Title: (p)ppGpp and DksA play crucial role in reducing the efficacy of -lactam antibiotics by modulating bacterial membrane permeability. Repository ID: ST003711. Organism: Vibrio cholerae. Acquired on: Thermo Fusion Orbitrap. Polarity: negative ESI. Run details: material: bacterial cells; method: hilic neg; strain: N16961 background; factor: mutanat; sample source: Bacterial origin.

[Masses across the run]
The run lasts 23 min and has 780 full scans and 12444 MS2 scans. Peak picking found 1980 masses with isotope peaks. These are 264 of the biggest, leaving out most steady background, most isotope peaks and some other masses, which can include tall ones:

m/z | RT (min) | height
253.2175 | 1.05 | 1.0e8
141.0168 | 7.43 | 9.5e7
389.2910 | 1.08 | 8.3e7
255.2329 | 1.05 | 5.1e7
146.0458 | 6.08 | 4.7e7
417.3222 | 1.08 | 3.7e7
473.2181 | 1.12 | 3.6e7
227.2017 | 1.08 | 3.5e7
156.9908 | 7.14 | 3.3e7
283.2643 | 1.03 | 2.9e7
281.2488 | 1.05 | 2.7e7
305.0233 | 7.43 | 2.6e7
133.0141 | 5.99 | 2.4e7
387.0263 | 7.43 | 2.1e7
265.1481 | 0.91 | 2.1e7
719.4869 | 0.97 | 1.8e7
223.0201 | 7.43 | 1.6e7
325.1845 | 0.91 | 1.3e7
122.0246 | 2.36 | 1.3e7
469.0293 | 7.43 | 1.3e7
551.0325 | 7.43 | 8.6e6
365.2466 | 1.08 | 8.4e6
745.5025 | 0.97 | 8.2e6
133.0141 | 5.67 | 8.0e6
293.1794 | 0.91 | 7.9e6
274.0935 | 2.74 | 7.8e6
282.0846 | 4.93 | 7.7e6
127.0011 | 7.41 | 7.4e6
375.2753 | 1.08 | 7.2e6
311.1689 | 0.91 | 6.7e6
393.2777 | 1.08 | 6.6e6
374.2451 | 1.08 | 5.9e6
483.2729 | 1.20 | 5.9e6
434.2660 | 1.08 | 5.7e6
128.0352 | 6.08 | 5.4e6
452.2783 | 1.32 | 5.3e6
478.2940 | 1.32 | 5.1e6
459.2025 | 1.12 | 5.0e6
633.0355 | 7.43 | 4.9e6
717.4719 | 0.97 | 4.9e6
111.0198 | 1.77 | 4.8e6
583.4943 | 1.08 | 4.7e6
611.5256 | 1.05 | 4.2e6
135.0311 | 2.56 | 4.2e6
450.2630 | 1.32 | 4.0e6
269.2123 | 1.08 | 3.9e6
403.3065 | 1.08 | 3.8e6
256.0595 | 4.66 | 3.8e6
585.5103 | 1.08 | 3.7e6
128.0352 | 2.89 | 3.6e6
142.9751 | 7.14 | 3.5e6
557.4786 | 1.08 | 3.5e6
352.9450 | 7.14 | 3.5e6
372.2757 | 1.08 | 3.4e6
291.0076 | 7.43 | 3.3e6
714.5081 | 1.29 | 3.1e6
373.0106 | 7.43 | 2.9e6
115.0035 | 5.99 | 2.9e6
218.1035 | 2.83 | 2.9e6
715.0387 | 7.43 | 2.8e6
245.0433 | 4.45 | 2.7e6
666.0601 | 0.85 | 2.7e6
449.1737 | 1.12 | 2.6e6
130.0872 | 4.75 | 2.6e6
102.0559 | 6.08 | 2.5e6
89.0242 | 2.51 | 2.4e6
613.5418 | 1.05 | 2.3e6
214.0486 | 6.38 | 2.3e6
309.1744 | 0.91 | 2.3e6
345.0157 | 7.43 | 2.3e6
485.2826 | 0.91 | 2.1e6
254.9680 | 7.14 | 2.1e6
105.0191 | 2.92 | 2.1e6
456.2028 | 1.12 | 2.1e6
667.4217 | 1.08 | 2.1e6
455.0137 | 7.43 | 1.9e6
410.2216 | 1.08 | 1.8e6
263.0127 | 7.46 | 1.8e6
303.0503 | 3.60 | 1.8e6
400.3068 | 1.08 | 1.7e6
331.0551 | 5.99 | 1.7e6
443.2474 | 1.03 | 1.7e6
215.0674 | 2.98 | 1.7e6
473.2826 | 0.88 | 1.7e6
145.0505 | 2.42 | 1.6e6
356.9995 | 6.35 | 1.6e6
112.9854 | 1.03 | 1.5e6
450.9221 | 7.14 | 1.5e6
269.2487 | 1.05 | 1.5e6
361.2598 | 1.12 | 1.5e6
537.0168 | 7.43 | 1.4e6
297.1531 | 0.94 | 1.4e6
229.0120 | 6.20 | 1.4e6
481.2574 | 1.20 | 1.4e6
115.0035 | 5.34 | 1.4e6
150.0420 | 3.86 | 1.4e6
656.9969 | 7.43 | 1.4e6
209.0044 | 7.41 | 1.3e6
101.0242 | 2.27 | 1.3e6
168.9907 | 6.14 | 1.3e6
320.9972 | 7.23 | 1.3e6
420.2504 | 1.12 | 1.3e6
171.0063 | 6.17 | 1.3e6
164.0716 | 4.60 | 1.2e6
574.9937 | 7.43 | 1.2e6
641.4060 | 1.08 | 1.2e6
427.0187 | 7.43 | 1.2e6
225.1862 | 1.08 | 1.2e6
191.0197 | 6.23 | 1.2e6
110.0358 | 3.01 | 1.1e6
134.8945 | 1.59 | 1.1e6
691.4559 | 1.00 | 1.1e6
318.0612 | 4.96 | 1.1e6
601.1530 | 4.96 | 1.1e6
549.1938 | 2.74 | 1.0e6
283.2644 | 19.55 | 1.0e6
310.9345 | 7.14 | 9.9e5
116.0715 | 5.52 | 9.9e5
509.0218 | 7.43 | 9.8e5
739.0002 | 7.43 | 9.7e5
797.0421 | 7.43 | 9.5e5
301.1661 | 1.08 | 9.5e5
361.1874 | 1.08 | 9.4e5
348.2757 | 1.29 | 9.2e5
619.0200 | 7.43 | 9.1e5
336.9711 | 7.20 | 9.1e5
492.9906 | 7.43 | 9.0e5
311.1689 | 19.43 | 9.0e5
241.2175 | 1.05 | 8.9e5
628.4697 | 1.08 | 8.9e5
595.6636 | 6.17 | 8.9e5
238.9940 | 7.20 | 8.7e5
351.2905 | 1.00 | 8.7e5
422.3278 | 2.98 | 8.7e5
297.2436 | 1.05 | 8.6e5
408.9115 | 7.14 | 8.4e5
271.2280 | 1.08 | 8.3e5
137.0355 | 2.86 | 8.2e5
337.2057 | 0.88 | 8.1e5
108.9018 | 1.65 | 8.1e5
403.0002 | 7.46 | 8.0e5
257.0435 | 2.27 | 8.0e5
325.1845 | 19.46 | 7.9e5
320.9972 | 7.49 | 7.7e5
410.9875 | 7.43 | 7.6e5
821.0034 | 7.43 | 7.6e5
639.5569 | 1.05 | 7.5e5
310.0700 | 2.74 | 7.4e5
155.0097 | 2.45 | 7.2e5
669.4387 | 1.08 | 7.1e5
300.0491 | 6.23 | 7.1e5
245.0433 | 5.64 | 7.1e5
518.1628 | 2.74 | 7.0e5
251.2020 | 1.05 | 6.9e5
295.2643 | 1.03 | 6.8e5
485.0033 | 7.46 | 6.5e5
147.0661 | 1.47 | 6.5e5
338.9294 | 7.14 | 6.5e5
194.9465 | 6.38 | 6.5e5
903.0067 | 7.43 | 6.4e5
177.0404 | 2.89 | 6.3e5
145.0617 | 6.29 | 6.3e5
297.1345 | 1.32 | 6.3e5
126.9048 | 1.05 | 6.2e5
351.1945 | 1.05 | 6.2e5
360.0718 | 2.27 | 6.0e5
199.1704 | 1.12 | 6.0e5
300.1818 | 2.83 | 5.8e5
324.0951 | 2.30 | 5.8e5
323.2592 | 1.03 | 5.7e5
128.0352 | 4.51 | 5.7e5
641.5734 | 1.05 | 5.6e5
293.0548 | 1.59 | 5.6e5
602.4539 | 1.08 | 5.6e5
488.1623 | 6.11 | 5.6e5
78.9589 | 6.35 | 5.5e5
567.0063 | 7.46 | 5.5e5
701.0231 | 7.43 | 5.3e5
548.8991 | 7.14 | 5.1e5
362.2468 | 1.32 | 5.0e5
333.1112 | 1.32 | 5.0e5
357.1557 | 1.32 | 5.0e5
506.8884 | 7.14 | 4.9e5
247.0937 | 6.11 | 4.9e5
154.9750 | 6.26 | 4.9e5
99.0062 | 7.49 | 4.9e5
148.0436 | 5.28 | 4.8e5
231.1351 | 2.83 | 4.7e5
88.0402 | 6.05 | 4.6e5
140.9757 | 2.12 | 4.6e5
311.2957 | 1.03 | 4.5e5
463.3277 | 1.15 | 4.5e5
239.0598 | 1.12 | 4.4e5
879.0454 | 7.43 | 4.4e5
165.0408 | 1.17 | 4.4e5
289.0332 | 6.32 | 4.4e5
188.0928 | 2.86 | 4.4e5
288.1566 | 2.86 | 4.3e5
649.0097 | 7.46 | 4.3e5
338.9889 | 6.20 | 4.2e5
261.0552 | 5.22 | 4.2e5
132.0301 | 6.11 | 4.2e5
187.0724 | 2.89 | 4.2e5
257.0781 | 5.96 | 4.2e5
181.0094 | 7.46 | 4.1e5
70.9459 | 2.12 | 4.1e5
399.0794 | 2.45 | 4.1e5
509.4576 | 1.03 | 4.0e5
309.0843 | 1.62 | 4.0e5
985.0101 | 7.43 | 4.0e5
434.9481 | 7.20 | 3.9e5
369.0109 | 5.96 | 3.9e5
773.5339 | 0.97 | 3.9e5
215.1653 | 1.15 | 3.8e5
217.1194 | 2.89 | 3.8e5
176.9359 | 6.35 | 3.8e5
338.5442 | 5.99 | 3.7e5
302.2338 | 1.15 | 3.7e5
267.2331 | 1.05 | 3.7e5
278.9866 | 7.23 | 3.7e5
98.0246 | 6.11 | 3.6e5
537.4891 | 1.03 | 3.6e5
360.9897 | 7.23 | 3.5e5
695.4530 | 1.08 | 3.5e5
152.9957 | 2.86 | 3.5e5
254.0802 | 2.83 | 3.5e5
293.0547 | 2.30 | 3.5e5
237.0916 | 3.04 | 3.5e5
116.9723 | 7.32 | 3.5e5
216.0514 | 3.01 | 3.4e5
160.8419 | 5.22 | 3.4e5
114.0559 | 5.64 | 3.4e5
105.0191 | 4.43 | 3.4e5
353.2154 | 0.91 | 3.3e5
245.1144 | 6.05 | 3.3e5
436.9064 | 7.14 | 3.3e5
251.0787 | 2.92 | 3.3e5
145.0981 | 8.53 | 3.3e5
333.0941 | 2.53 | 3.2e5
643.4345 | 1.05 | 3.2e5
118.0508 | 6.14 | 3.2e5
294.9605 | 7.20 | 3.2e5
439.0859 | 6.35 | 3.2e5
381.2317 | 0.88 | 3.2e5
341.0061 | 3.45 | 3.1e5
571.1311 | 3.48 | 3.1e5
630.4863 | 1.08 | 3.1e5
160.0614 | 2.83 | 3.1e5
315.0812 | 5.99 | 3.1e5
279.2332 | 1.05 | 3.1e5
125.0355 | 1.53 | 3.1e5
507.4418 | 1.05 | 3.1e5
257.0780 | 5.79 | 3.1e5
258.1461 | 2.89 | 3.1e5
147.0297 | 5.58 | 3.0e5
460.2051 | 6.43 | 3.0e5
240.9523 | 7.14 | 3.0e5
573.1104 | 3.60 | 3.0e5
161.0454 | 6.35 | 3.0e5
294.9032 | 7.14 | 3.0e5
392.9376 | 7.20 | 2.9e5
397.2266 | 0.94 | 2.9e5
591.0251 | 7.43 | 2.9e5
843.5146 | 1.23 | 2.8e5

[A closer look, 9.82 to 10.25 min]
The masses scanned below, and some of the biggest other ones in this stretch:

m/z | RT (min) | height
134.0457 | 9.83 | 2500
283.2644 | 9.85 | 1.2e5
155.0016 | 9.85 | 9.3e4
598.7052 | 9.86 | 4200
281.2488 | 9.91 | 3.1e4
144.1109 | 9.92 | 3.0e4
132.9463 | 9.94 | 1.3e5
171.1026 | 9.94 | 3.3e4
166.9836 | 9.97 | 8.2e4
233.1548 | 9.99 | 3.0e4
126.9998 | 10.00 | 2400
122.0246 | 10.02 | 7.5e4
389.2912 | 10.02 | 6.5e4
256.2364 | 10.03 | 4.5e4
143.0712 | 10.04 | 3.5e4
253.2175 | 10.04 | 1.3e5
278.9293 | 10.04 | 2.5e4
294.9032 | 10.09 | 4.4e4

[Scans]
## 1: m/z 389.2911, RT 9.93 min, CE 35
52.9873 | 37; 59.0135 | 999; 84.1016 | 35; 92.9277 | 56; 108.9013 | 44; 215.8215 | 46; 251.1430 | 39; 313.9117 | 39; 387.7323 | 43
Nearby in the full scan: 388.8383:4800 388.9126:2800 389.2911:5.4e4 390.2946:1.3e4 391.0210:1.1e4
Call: The ion is C21H41O6-. A better scan would help confirm this.
Peaks: 59.0135: C2H3O2-

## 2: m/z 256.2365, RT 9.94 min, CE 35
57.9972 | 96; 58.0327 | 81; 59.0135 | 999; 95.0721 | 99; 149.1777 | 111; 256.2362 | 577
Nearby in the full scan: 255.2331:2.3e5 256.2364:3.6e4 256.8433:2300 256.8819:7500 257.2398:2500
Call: Ion C16H31O2-, likely [M-H]- of C16H32O2; structure open. What was isolated is the M+1 isotope of that ion.

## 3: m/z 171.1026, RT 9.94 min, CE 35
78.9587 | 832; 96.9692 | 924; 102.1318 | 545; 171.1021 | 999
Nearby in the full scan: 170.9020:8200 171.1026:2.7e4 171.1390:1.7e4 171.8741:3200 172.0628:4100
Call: Best ion formula, uncertain: C9H15O3-. Much of the strong signal is not assigned to this ion. The spectrum may be mixed.

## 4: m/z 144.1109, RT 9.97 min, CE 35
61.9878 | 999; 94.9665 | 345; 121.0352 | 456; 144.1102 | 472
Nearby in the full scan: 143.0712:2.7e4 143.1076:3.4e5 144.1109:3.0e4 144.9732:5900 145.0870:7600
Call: Best ion formula, uncertain: C8H15O2-. What was isolated is the M+1 isotope of that ion.

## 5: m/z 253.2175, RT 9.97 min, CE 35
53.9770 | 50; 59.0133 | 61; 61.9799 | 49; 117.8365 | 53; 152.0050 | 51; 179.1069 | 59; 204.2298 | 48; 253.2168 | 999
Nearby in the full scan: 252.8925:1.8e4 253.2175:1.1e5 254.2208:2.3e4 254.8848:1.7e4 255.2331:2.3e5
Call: Best ion formula, uncertain: C16H29O2-.

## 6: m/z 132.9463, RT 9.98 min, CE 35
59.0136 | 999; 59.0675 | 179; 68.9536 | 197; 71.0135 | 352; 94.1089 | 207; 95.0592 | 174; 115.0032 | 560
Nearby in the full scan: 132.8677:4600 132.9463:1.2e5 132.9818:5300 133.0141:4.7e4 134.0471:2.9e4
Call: No confident match or formula.

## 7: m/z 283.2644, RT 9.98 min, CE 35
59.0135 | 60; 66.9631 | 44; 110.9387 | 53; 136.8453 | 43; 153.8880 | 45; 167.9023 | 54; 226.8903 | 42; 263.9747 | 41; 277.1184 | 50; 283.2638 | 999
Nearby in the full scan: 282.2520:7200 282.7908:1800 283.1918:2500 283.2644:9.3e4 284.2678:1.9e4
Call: The ion is C18H35O2-.

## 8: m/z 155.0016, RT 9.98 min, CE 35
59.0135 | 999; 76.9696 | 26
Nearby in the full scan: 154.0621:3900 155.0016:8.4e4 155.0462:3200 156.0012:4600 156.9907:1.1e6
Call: Best ion formula, uncertain: C3H7O5S-. The call may need more than this one scan.
Peaks: 59.0135: C2H3O2- (CH4O3S lost)
Candidates for C3H8O5S [M-H]-, with the chance of each: LLQ, O=S(=O)(O)CC(O)CO (0.45) | 2,2-dihydroxypropane-1-sulfonic acid, CC(O)(O)CS(=O)(=O)O (0.03) | other (0.52)

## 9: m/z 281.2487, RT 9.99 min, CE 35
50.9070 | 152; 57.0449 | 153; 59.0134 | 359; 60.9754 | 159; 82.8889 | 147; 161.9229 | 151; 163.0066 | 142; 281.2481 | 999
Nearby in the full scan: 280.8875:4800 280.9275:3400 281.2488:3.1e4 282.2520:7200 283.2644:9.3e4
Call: Best ion formula, uncertain: C18H33O2-.

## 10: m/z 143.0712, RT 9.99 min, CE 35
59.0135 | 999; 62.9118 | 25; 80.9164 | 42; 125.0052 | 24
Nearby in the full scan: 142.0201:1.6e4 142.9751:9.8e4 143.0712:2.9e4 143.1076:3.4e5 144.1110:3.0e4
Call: Ion C7H11O3-, likely [M-H]- of C7H12O3; structure open. The spectrum may be mixed.
Peaks: 59.0135: C2H3O2- (C5H8O lost)

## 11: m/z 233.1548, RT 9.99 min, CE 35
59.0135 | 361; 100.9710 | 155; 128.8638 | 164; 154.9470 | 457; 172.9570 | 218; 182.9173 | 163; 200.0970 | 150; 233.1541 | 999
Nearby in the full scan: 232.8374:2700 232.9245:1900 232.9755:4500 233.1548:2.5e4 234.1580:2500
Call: Best ion formula, uncertain: C15H21O2-. A better scan would help confirm this.

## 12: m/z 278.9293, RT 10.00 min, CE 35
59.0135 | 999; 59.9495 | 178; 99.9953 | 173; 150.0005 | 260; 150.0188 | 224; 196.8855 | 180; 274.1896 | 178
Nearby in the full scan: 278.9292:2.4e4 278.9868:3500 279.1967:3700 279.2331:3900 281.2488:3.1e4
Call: Reads as salt cluster ion (C4H6O8ClNaK-). A better scan would help confirm this.

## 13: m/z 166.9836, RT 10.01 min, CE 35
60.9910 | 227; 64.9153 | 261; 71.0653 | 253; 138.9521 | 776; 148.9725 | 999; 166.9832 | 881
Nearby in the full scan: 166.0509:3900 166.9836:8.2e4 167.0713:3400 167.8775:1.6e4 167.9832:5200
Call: Likely inorganic or metal-containing ion.

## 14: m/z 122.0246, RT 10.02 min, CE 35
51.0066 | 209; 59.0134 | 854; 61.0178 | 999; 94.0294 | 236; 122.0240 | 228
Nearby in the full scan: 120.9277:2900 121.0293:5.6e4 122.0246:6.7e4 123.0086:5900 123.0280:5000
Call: Best ion formula, uncertain: C6H4NO2-.

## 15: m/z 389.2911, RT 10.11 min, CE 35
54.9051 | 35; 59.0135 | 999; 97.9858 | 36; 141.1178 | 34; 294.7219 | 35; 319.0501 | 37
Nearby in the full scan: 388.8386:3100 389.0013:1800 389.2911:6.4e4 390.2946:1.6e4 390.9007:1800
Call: Best ion formula, uncertain: C21H41O6-.
Peaks: 59.0135: C2H3O2-

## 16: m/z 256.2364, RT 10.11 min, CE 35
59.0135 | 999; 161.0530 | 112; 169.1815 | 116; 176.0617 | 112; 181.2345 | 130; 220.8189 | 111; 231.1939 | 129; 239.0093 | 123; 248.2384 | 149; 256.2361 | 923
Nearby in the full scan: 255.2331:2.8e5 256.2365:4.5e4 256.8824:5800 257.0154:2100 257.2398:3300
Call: Ion C16H31O2-, likely [M-H]- of C16H32O2; structure open. What was isolated is the M+1 isotope of that ion.

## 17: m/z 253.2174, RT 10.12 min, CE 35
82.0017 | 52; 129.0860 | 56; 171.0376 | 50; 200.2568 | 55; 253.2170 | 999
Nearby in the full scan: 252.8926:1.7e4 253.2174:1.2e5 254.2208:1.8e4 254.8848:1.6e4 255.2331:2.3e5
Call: Best ion formula, uncertain: C16H29O2-.

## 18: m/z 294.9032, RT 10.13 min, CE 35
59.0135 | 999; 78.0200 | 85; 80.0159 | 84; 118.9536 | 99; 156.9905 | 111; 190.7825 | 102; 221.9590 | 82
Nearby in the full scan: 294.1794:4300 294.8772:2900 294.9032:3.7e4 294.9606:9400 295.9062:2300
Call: Reads as salt cluster ion (C4H6O8ClK2-). A better scan would help confirm this.

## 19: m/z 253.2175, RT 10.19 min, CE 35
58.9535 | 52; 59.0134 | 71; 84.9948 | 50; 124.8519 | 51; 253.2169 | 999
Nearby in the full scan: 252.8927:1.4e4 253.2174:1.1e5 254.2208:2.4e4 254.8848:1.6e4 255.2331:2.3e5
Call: Best ion formula, uncertain: C16H29O2-.

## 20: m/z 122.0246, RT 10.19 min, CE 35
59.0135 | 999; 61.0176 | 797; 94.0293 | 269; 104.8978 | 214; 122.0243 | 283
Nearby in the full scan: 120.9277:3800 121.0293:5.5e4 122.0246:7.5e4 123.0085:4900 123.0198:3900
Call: Ion C6H4NO2-, likely [M-H]- of C6H5NO2; structure open.

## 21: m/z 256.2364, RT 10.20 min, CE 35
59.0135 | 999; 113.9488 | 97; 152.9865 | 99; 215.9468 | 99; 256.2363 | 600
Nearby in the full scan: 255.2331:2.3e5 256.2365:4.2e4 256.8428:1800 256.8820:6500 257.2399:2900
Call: Ion C16H31O2-, likely [M-H]- of C16H32O2; structure open. What was isolated is the M+1 isotope of that ion.

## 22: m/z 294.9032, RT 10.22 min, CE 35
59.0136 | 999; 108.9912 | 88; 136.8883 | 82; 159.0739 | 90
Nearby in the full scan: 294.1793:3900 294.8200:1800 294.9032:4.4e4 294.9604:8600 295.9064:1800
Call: Reads as salt cluster ion (C4H6O8ClK2-). A better scan would help confirm this.

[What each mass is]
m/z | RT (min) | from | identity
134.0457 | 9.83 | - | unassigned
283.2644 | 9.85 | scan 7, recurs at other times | probably C18H35O2- (perhaps background, or a peak's tail)
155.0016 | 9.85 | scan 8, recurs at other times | tentatively C3H7O5S- (perhaps background, or a peak's tail)
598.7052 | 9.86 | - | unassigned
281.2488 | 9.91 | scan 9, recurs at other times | tentatively C18H33O2- (perhaps background, or a peak's tail)
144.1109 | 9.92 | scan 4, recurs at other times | perhaps an isotope peak of C8H15O2- (perhaps background, or a peak's tail)
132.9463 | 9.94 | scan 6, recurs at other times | unassigned (perhaps background, or a peak's tail)
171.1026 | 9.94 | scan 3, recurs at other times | tentatively C9H15O3- (the spectrum may be mixed) (perhaps background, or a peak's tail)
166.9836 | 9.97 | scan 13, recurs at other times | probably an inorganic or metal-containing ion (perhaps background, or a peak's tail)
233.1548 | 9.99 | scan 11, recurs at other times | tentatively C15H21O2- (perhaps background, or a peak's tail)
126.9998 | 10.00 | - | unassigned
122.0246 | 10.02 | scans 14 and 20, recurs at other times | probably C6H5NO2 [M-H]- (perhaps background, or a peak's tail)
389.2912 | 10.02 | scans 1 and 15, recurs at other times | probably C21H41O6- (perhaps background, or a peak's tail)
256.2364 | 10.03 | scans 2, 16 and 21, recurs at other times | perhaps an isotope peak of C16H31O2- (perhaps background, or a peak's tail)
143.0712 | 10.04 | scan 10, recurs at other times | probably C7H12O3 [M-H]- (the spectrum may be mixed) (perhaps background, or a peak's tail)
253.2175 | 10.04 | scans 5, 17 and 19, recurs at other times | tentatively C16H29O2- (perhaps background, or a peak's tail)
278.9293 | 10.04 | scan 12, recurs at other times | probably a salt cluster ion (perhaps background, or a peak's tail)
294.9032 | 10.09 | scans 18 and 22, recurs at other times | probably a salt cluster ion (perhaps background, or a peak's tail)